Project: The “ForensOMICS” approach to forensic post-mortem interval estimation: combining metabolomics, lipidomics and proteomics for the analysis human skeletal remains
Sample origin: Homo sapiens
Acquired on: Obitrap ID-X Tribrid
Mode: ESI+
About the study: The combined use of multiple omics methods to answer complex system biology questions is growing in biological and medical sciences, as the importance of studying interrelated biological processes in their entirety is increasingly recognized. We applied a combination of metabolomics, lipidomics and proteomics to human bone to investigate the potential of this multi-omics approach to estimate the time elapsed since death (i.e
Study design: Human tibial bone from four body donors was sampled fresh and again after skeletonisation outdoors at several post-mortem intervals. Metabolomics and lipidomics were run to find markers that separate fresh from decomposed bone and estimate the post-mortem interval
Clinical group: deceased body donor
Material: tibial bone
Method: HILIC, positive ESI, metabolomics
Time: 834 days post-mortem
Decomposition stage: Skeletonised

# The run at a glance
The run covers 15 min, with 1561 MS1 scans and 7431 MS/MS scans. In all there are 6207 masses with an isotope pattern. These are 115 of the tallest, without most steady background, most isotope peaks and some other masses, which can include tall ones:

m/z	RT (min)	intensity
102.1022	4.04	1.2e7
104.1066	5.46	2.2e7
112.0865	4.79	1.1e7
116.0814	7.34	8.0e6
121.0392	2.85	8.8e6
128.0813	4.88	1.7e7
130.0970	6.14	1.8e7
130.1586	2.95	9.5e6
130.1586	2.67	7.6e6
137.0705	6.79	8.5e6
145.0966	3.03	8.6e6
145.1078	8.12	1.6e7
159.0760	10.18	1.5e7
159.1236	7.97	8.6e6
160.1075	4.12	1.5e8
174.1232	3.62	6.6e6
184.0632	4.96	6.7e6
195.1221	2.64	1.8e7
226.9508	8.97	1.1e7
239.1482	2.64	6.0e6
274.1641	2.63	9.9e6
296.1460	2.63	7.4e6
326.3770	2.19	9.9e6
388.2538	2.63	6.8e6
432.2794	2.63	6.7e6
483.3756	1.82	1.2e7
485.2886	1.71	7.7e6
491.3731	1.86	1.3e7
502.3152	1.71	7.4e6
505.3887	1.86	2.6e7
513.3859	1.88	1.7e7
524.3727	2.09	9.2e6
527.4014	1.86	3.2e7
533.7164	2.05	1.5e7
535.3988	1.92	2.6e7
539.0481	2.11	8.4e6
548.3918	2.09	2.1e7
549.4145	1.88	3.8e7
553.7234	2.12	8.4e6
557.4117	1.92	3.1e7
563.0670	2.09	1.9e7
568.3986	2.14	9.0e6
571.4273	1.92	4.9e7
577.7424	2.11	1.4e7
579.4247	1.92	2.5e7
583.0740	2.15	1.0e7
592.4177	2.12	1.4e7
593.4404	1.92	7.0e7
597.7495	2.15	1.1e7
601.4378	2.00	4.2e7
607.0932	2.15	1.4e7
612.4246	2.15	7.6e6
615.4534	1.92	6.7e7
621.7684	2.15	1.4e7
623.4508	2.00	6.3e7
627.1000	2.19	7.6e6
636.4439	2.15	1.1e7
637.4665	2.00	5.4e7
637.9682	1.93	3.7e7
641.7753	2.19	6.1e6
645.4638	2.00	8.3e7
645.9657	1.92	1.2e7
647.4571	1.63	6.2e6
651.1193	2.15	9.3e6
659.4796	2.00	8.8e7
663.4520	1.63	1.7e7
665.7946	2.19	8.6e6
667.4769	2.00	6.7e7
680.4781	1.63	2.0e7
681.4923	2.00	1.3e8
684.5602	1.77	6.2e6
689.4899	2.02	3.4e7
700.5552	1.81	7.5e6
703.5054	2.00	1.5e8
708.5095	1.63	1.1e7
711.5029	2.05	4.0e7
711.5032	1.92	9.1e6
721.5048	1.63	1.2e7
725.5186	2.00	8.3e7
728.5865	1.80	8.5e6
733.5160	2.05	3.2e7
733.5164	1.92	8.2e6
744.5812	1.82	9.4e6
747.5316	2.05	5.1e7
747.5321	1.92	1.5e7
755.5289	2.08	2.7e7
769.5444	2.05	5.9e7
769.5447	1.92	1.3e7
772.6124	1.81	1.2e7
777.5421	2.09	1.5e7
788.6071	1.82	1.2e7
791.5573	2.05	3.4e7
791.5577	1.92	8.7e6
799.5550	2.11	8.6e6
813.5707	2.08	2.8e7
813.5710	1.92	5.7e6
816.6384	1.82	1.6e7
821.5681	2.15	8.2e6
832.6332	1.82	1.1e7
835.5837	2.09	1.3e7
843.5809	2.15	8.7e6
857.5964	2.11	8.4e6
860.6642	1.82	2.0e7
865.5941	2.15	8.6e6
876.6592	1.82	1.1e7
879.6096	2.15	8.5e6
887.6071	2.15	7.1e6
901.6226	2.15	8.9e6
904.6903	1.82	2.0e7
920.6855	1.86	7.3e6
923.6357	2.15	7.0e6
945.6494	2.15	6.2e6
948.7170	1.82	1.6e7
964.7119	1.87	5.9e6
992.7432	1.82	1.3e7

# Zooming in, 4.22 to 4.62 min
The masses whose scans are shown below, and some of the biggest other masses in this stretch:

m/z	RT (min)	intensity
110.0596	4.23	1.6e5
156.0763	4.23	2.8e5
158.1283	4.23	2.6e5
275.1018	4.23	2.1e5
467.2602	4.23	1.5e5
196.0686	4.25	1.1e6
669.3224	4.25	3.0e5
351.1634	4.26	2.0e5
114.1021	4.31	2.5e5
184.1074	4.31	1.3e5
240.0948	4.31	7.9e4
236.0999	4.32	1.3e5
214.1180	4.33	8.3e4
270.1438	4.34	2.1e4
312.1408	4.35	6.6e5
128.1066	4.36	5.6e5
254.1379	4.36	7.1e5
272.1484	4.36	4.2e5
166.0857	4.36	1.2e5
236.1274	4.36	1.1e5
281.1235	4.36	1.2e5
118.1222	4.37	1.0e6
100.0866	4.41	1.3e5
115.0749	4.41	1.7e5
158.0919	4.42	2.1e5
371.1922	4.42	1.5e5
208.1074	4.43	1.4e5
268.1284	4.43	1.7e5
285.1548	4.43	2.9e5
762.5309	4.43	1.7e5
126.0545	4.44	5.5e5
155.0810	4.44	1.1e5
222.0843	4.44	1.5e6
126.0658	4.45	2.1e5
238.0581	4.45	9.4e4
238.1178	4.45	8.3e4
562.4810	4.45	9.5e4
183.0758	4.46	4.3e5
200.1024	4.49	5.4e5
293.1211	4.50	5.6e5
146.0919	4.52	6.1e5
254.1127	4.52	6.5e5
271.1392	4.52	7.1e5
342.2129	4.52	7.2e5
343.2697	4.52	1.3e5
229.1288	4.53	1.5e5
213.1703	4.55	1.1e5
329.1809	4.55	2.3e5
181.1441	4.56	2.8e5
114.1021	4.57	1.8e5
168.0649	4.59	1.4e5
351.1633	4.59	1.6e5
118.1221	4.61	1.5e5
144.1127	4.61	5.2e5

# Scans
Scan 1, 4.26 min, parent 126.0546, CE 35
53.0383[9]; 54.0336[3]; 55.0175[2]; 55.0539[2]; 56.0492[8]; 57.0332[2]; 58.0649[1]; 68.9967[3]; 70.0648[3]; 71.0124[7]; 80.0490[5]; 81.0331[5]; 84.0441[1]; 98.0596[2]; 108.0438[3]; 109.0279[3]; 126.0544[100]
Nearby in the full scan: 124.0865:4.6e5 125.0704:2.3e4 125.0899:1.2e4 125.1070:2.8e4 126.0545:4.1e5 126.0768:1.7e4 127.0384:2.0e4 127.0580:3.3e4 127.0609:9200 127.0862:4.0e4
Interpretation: Ion formula C6H8NO2+; adduct and structure open.
Peaks: 126.0544 = C6H8NO2+ (precursor); 109.0279 = C6H5O2+; 108.0438 = C6H6NO+; 98.0596 = C5H8NO+; 84.0441 = C4H6NO+; 81.0331 = C5H5O+; 80.0490 = C5H6N+; 71.0124 = C3H3O2+; 70.0648 = C4H8N+; 68.9967 = C3HO2+; 57.0332 = C3H5O+; 56.0492 = C3H6N+; 55.0539 = C4H7+; 55.0175 = C3H3O+; 54.0336 = C3H4N+; 53.0383 = C4H5+

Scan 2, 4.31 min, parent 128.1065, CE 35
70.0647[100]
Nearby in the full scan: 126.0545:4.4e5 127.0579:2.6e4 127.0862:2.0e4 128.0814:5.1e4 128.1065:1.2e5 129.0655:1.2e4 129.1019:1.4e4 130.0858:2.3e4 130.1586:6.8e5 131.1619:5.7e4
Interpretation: C7H14NO+; most likely C7H13NO as [M+H]+. No structure assigned.
Peaks: 70.0647 = C4H8N+
Structure candidates for C7H13NO [M+H]+, most likely first: 1-[(2R)-Pyrrolidin-2-yl]propan-2-one, CC(=O)CC1CCCN1: 0.20; other: 0.80

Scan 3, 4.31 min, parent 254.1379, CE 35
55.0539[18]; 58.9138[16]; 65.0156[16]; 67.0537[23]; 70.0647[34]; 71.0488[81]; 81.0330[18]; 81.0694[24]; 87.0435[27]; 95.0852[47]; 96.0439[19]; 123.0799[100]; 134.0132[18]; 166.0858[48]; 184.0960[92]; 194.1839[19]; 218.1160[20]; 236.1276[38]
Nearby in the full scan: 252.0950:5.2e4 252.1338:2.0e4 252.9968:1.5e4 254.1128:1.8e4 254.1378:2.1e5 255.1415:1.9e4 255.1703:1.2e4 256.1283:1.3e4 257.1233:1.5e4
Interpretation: Ion formula C13H20NO4+; adduct and structure open.
Peaks: 236.1276 = C13H18NO3+; 218.1160 = C13H16NO2+; 184.0960 = C9H14NO3+; 166.0858 = C9H12NO2+; 123.0799 = C8H11O+; 96.0439 = C5H6NO+; 95.0852 = C7H11+; 87.0435 = C4H7O2+; 81.0694 = C6H9+; 81.0330 = C5H5O+; 71.0488 = C4H7O+; 70.0647 = C4H8N+; 67.0537 = C5H7+; 55.0539 = C4H7+

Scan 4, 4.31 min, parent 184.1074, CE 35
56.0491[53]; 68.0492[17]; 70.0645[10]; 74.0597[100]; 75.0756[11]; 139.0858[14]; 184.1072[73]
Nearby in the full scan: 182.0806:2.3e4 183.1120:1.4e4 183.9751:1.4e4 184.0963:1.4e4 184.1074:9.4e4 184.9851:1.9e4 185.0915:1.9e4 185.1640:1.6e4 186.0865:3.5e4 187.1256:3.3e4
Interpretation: Ion formula C8H14N3O2+; adduct and structure open.
Peaks: 184.1072 = C8H14N3O2+ (precursor); 139.0858 = C7H11N2O+; 74.0597 = C3H8NO+; 70.0645 = C4H8N+; 68.0492 = C4H6N+; 56.0491 = C3H6N+

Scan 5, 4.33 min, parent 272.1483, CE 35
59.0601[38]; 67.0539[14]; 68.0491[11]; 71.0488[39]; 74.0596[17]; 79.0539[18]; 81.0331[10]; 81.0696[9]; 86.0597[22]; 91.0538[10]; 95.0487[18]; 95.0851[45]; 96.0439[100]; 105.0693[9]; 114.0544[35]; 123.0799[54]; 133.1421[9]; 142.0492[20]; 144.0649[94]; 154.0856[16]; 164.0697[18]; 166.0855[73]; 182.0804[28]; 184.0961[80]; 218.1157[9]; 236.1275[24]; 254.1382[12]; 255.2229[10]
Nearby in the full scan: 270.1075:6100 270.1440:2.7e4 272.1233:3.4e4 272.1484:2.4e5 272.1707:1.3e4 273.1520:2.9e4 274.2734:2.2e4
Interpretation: C13H22NO5+; most likely C13H21NO5 as [M+H]+. No structure assigned.
Peaks: 254.1382 = C13H20NO4+; 236.1275 = C13H18NO3+; 218.1157 = C13H16NO2+; 184.0961 = C9H14NO3+; 182.0804 = C9H12NO3+; 166.0855 = C9H12NO2+; 154.0856 = C8H12NO2+; 144.0649 = C6H10NO3+; 142.0492 = C6H8NO3+; 123.0799 = C8H11O+; 114.0544 = C5H8NO2+; 105.0693 = C8H9+; 96.0439 = C5H6NO+; 95.0851 = C7H11+; 95.0487 = C6H7O+; 91.0538 = C7H7+; 86.0597 = C4H8NO+; 81.0696 = C6H9+; 81.0331 = C5H5O+; 79.0539 = C6H7+; 74.0596 = C3H8NO+; 71.0488 = C4H7O+; 68.0491 = C4H6N+; 67.0539 = C5H7+

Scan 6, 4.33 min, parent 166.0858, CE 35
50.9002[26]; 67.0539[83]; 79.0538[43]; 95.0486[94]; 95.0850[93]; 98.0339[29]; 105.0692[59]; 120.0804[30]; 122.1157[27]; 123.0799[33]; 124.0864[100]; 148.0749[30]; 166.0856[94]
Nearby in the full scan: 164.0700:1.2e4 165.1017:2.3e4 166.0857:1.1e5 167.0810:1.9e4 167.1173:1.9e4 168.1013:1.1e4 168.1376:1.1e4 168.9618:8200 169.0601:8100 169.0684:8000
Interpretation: Elutes with scan 5, whose fragments include this mass, so it may be a piece formed before the scan. From this scan alone: Ion formula C9H12NO2+; adduct and structure open.
Peaks: 166.0856 = C9H12NO2+ (precursor); 148.0749 = C9H10NO+; 123.0799 = C8H11O+; 120.0804 = C8H10N+; 105.0692 = C8H9+; 95.0850 = C7H11+; 95.0486 = C6H7O+; 79.0538 = C6H7+; 67.0539 = C5H7+

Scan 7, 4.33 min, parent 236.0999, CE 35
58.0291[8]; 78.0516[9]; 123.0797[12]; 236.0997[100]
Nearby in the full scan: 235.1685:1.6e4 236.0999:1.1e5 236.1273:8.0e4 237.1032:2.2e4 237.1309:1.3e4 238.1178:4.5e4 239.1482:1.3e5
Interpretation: Ion formula C9H15N3NaO3+; adduct and structure open. Another ion of the same compound would help confirm this.
Peaks: 236.0997 = C9H15N3NaO3+ (precursor); 123.0797 = C8H11O+; 58.0291 = C2H4NO+

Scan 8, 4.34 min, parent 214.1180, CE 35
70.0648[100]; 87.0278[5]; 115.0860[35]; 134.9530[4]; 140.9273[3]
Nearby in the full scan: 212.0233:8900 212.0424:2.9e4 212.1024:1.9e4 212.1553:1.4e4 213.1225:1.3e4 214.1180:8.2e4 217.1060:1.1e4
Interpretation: Ion formula C9H16N3O3+; adduct and structure open.
Peaks: 115.0860 = C5H11N2O+; 70.0648 = C4H8N+
Structure candidates for C9H15N3O3 [M+H]+, most likely first: 1-(2-acetamidoacetyl)pyrrolidine-2-carboxamide, CC(=O)NCC(=O)N1CCCC1C(N)=O: 0.13; 1-(2-formamidopropanoyl)pyrrolidine-2-carboxamide, CC(NC=O)C(=O)N1CCCC1C(N)=O (in silico): 0.05; CCC1NC(=O)CNC(=O)C(C)NC1=O (in silico): 0.03; other: 0.79

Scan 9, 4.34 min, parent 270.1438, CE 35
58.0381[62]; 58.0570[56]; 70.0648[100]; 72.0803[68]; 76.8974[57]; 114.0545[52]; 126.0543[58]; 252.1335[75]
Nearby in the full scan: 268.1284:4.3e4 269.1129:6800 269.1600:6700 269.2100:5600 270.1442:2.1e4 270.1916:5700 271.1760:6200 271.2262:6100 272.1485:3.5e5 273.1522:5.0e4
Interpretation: Ion formula probably C12H20N3O4+. A better scan would help confirm this.
Peaks: 252.1335 = C12H18N3O3+; 126.0543 = C6H8NO2+; 114.0545 = C5H8NO2+; 72.0803 = C4H10N+; 70.0648 = C4H8N+

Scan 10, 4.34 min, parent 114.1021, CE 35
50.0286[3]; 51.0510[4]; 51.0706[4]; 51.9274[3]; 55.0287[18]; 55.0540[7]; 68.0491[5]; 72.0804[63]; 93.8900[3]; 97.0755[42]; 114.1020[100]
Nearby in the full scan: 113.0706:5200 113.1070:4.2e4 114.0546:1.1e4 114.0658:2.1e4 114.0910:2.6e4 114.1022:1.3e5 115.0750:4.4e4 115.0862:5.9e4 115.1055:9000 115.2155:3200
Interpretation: C5H12N3+; most likely C5H11N3 as [M+H]+. No structure assigned.
Peaks: 114.1020 = C5H12N3+ (precursor); 97.0755 = C5H9N2+; 72.0804 = C4H10N+; 68.0491 = C4H6N+; 55.0540 = C4H7+; 55.0287 = C2H3N2+
Structure candidates for C5H11N3 [M+H]+, most likely first: 2-but-3-enylguanidine, C=CCCN=C(N)N: 0.05; pyrrolidine-1-carboximidamide, N=C(N)N1CCCC1: 0.05; 4,5,6,7-tetrahydro-1H-1,3-diazepin-2-amine, NC1=NCCCCN1: 0.03; other: 0.87

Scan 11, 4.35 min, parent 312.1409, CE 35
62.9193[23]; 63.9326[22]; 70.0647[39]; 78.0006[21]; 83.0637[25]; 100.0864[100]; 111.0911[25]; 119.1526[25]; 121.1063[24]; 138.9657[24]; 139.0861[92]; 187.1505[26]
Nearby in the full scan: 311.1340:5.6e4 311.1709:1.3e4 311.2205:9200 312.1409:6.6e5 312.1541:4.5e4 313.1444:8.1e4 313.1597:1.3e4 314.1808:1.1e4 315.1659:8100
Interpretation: Unassigned.

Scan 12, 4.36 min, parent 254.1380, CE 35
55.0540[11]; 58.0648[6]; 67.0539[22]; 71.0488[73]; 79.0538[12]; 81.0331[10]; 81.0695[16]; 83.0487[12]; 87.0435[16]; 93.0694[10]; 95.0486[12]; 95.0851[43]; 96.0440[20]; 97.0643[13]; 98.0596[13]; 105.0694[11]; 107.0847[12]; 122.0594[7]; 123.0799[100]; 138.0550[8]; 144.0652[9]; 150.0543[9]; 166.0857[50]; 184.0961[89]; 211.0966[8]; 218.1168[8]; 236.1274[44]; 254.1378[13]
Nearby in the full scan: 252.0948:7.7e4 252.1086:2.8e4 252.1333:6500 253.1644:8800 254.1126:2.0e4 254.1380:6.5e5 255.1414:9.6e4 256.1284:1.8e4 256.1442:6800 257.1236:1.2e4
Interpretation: Elutes with scan 5, which has this ion among its fragments, so it may be a piece formed before the scan. From this scan alone: Ion formula C13H20NO4+; adduct and structure open.
Peaks: 254.1378 = C13H20NO4+ (precursor); 236.1274 = C13H18NO3+; 218.1168 = C13H16NO2+; 184.0961 = C9H14NO3+; 166.0857 = C9H12NO2+; 150.0543 = C8H8NO2+; 144.0652 = C6H10NO3+; 138.0550 = C7H8NO2+; 123.0799 = C8H11O+; 122.0594 = C7H8NO+; 107.0847 = C8H11+; 105.0694 = C8H9+; 98.0596 = C5H8NO+; 97.0643 = C6H9O+; 96.0440 = C5H6NO+; 95.0851 = C7H11+; 95.0486 = C6H7O+; 93.0694 = C7H9+; 87.0435 = C4H7O2+; 83.0487 = C5H7O+; 81.0695 = C6H9+; 81.0331 = C5H5O+; 79.0538 = C6H7+; 71.0488 = C4H7O+; 67.0539 = C5H7+; 58.0648 = C3H8N+; 55.0540 = C4H7+

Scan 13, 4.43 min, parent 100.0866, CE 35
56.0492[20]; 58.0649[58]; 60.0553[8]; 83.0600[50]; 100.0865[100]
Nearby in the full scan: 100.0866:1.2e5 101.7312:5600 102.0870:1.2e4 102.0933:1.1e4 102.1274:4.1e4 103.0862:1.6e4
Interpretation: Ion formula C4H10N3+; adduct and structure open.
Peaks: 100.0865 = C4H10N3+ (precursor); 83.0600 = C4H7N2+; 58.0649 = C3H8N+; 56.0492 = C3H6N+

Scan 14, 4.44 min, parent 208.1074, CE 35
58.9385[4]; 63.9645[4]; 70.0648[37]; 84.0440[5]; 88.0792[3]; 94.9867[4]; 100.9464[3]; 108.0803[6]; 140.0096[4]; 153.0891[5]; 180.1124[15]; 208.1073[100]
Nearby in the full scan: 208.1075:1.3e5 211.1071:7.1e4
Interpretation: Ion formula C10H14N3O2+; adduct and structure open.
Peaks: 208.1073 = C10H14N3O2+ (precursor); 180.1124 = C9H14N3O+; 153.0891 = C7H11N3O+•; 108.0803 = C7H10N+; 84.0440 = C4H6NO+; 70.0648 = C4H8N+

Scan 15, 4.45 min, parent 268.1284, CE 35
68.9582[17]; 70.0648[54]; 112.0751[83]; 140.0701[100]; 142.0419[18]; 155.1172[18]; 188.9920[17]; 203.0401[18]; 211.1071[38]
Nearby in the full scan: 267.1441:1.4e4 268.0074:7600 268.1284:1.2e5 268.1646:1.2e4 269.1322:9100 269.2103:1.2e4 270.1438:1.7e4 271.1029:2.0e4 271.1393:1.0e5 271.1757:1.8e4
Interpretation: Ion formula probably C12H18N3O4+.
Peaks: 211.1071 = C10H15N2O3+; 155.1172 = C8H15N2O+; 140.0701 = C7H10NO2+; 112.0751 = C6H10NO+; 70.0648 = C4H8N+

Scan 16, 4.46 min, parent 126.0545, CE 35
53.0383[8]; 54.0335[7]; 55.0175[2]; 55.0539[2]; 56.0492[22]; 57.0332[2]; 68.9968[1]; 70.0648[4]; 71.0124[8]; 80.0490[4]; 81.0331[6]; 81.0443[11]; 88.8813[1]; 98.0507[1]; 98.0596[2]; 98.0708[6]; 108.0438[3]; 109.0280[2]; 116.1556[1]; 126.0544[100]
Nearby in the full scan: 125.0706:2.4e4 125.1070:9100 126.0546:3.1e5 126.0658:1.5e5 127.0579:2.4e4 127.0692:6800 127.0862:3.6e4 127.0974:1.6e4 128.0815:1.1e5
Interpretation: C6H8NO2+; most likely C6H7NO2 as [M+H]+. No structure assigned.
Peaks: 126.0544 = C6H8NO2+ (precursor); 109.0280 = C6H5O2+; 108.0438 = C6H6NO+; 98.0596 = C5H8NO+; 81.0331 = C5H5O+; 80.0490 = C5H6N+; 71.0124 = C3H3O2+; 70.0648 = C4H8N+; 68.9968 = C3HO2+; 57.0332 = C3H5O+; 56.0492 = C3H6N+; 55.0539 = C4H7+; 55.0175 = C3H3O+; 54.0335 = C3H4N+; 53.0383 = C4H5+
Structure candidates for C6H7NO2 [M+H]+, most likely first: 2-methyl-4H-1,4-oxazepin-5-one, CC1=CNC(=O)C=CO1: 0.06; Cc1occc(=O)c1N (in silico): 0.04; Cc1c(N)occc1=O (in silico): 0.03; other: 0.87

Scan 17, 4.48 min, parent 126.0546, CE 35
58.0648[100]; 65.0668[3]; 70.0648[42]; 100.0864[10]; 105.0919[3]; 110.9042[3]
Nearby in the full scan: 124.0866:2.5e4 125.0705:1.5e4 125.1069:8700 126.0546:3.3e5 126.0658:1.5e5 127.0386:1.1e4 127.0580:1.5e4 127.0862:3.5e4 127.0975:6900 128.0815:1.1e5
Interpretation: Ion formula C6H8NO2+; adduct and structure open.
Peaks: 70.0648 = C4H8N+

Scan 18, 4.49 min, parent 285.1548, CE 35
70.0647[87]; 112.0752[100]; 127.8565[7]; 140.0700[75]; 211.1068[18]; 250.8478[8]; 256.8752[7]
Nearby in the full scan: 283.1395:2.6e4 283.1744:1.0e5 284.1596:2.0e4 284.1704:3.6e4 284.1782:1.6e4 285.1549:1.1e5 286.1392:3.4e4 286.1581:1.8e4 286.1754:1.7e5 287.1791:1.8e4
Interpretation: C12H21N4O4+; most likely C12H20N4O4 as [M+H]+. No structure assigned.
Peaks: 211.1068 = C10H15N2O3+; 140.0700 = C7H10NO2+; 112.0752 = C6H10NO+; 70.0647 = C4H8N+
Structure candidates for C12H20N4O4 [M+H]+, most likely first: CC(=O)N1CCCC1C(=O)NC(C)C(=O)NCC(N)=O (in silico): 0.23; other: 0.77

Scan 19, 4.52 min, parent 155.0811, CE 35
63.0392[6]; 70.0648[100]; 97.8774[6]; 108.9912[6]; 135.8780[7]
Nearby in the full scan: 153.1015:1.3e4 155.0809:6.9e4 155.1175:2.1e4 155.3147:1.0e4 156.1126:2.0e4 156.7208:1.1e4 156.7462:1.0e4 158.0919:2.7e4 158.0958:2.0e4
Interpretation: Ion formula C7H11N2O2+; adduct and structure open. Possibly formed in the source.
Peaks: 70.0648 = C4H8N+

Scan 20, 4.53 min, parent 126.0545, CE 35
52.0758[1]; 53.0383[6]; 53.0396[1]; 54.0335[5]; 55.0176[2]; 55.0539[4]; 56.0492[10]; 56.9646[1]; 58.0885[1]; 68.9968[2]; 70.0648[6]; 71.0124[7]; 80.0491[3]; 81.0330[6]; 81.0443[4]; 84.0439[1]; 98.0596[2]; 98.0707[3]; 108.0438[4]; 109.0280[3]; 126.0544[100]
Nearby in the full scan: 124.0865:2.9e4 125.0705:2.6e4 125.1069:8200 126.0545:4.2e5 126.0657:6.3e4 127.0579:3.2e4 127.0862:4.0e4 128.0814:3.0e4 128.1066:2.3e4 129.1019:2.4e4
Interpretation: Ion formula C6H8NO2+; adduct and structure open.
Peaks: 126.0544 = C6H8NO2+ (precursor); 109.0280 = C6H5O2+; 108.0438 = C6H6NO+; 98.0596 = C5H8NO+; 84.0439 = C4H6NO+; 81.0330 = C5H5O+; 80.0491 = C5H6N+; 71.0124 = C3H3O2+; 70.0648 = C4H8N+; 68.9968 = C3HO2+; 56.0492 = C3H6N+; 55.0539 = C4H7+; 55.0176 = C3H3O+; 54.0335 = C3H4N+; 53.0383 = C4H5+

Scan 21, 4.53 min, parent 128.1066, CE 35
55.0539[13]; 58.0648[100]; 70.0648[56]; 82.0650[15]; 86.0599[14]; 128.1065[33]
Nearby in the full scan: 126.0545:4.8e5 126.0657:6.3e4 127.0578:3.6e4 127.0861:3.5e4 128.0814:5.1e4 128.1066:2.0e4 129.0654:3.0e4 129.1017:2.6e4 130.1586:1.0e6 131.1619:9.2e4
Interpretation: Ion formula C7H14NO+; adduct and structure open.
Peaks: 128.1065 = C7H14NO+ (precursor); 86.0599 = C4H8NO+; 82.0650 = C5H8N+; 70.0648 = C4H8N+; 58.0648 = C3H8N+; 55.0539 = C4H7+

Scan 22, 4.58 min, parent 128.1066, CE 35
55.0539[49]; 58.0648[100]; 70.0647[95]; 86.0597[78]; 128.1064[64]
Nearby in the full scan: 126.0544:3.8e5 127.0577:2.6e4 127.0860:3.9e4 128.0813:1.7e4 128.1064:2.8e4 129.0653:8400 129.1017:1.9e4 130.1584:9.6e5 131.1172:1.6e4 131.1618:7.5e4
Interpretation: Ion formula C7H14NO+; adduct and structure open.
Peaks: 128.1064 = C7H14NO+ (precursor); 86.0597 = C4H8NO+; 70.0647 = C4H8N+; 58.0648 = C3H8N+; 55.0539 = C4H7+

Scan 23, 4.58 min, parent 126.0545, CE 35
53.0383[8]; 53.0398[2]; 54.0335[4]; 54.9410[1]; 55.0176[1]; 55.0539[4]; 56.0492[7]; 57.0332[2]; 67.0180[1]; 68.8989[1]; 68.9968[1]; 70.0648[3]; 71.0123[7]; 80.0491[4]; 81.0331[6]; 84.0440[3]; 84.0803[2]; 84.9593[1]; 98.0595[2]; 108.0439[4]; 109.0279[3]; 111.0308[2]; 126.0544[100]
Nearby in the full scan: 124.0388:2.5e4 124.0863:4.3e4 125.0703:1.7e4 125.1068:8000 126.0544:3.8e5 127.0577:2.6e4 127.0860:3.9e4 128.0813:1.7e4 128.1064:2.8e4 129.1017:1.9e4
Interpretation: Ion formula C6H8NO2+; adduct and structure open.
Peaks: 126.0544 = C6H8NO2+ (precursor); 111.0308 = C5H5NO2+•; 109.0279 = C6H5O2+; 108.0439 = C6H6NO+; 98.0595 = C5H8NO+; 84.0440 = C4H6NO+; 81.0331 = C5H5O+; 80.0491 = C5H6N+; 71.0123 = C3H3O2+; 70.0648 = C4H8N+; 68.9968 = C3HO2+; 67.0180 = C4H3O+; 57.0332 = C3H5O+; 56.0492 = C3H6N+; 55.0539 = C4H7+; 55.0176 = C3H3O+; 54.0335 = C3H4N+; 53.0383 = C4H5+

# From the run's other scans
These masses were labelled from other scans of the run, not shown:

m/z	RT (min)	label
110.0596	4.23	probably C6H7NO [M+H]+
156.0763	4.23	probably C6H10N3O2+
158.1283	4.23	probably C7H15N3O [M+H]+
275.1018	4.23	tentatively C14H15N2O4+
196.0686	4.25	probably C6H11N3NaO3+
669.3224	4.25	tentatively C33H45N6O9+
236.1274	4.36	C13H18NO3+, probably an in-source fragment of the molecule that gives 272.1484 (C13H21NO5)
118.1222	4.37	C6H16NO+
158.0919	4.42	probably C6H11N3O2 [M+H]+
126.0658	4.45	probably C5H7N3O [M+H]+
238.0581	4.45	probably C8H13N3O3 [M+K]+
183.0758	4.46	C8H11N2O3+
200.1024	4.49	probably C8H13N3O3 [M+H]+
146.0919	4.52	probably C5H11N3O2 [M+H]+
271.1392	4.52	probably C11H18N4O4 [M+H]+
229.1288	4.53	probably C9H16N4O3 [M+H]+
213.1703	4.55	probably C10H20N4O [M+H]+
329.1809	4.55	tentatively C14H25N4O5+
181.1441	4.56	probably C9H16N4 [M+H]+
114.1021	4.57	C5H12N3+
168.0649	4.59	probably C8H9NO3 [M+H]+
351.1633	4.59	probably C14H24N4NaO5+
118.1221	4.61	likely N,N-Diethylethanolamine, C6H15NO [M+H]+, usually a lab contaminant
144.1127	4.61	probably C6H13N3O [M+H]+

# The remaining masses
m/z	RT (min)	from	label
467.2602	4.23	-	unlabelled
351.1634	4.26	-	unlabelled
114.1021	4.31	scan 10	probably C5H11N3 [M+H]+
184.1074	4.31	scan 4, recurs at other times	C8H14N3O2+ (perhaps background, or a peak's tail)
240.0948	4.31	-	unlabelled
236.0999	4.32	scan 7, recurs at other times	probably C9H15N3NaO3+ (perhaps background, or a peak's tail)
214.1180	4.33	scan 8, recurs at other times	C9H16N3O3+ (perhaps background, or a peak's tail)
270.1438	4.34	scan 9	tentatively C12H20N3O4+
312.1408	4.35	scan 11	unlabelled
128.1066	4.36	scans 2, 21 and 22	probably C7H13NO [M+H]+
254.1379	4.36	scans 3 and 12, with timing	C13H20NO4+, probably an in-source fragment of the molecule that gives 272.1484 (C13H21NO5)
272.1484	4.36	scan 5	probably C13H21NO5 [M+H]+
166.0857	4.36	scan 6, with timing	C9H12NO2+, probably an in-source fragment of the molecule that gives 272.1484 (C13H21NO5)
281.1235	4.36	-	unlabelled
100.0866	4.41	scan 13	C4H10N3+
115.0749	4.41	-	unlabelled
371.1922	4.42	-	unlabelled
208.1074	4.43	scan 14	C10H14N3O2+
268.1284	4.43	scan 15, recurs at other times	tentatively C12H18N3O4+ (perhaps background, or a peak's tail)
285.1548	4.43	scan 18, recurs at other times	probably C12H20N4O4 [M+H]+ (perhaps background, or a peak's tail)
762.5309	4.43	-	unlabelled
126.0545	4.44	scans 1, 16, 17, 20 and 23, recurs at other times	probably C6H7NO2 [M+H]+ (perhaps background, or a peak's tail)
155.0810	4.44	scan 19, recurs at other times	C7H11N2O2+ (perhaps background, or a peak's tail)
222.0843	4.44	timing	probably [M+Na]+ of the molecule that gives 238.0581 (C8H13N3O3)
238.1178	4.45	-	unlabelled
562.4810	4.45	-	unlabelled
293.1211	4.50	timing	probably [M+Na]+ of the molecule that gives 271.1392 (C11H18N4O4)
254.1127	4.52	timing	probably [M+H-NH3]+ of the molecule that gives 271.1392 (C11H18N4O4)
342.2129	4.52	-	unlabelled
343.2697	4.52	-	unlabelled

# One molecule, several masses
- At 4.36 min, 4 masses probably come from one molecule, C13H21NO5: 272.1484 [M+H]+, 166.0857 fragment, 236.1274 fragment and 254.1379 fragment.
- At 4.45 min, 2 masses probably come from one molecule, C8H13N3O3: 238.0581 [M+K]+ and 222.0843 [M+Na]+.
- At 4.52 min, 3 masses probably come from one molecule, C11H18N4O4: 271.1392 [M+H]+, 293.1211 [M+Na]+ and 254.1127 [M+H-NH3]+.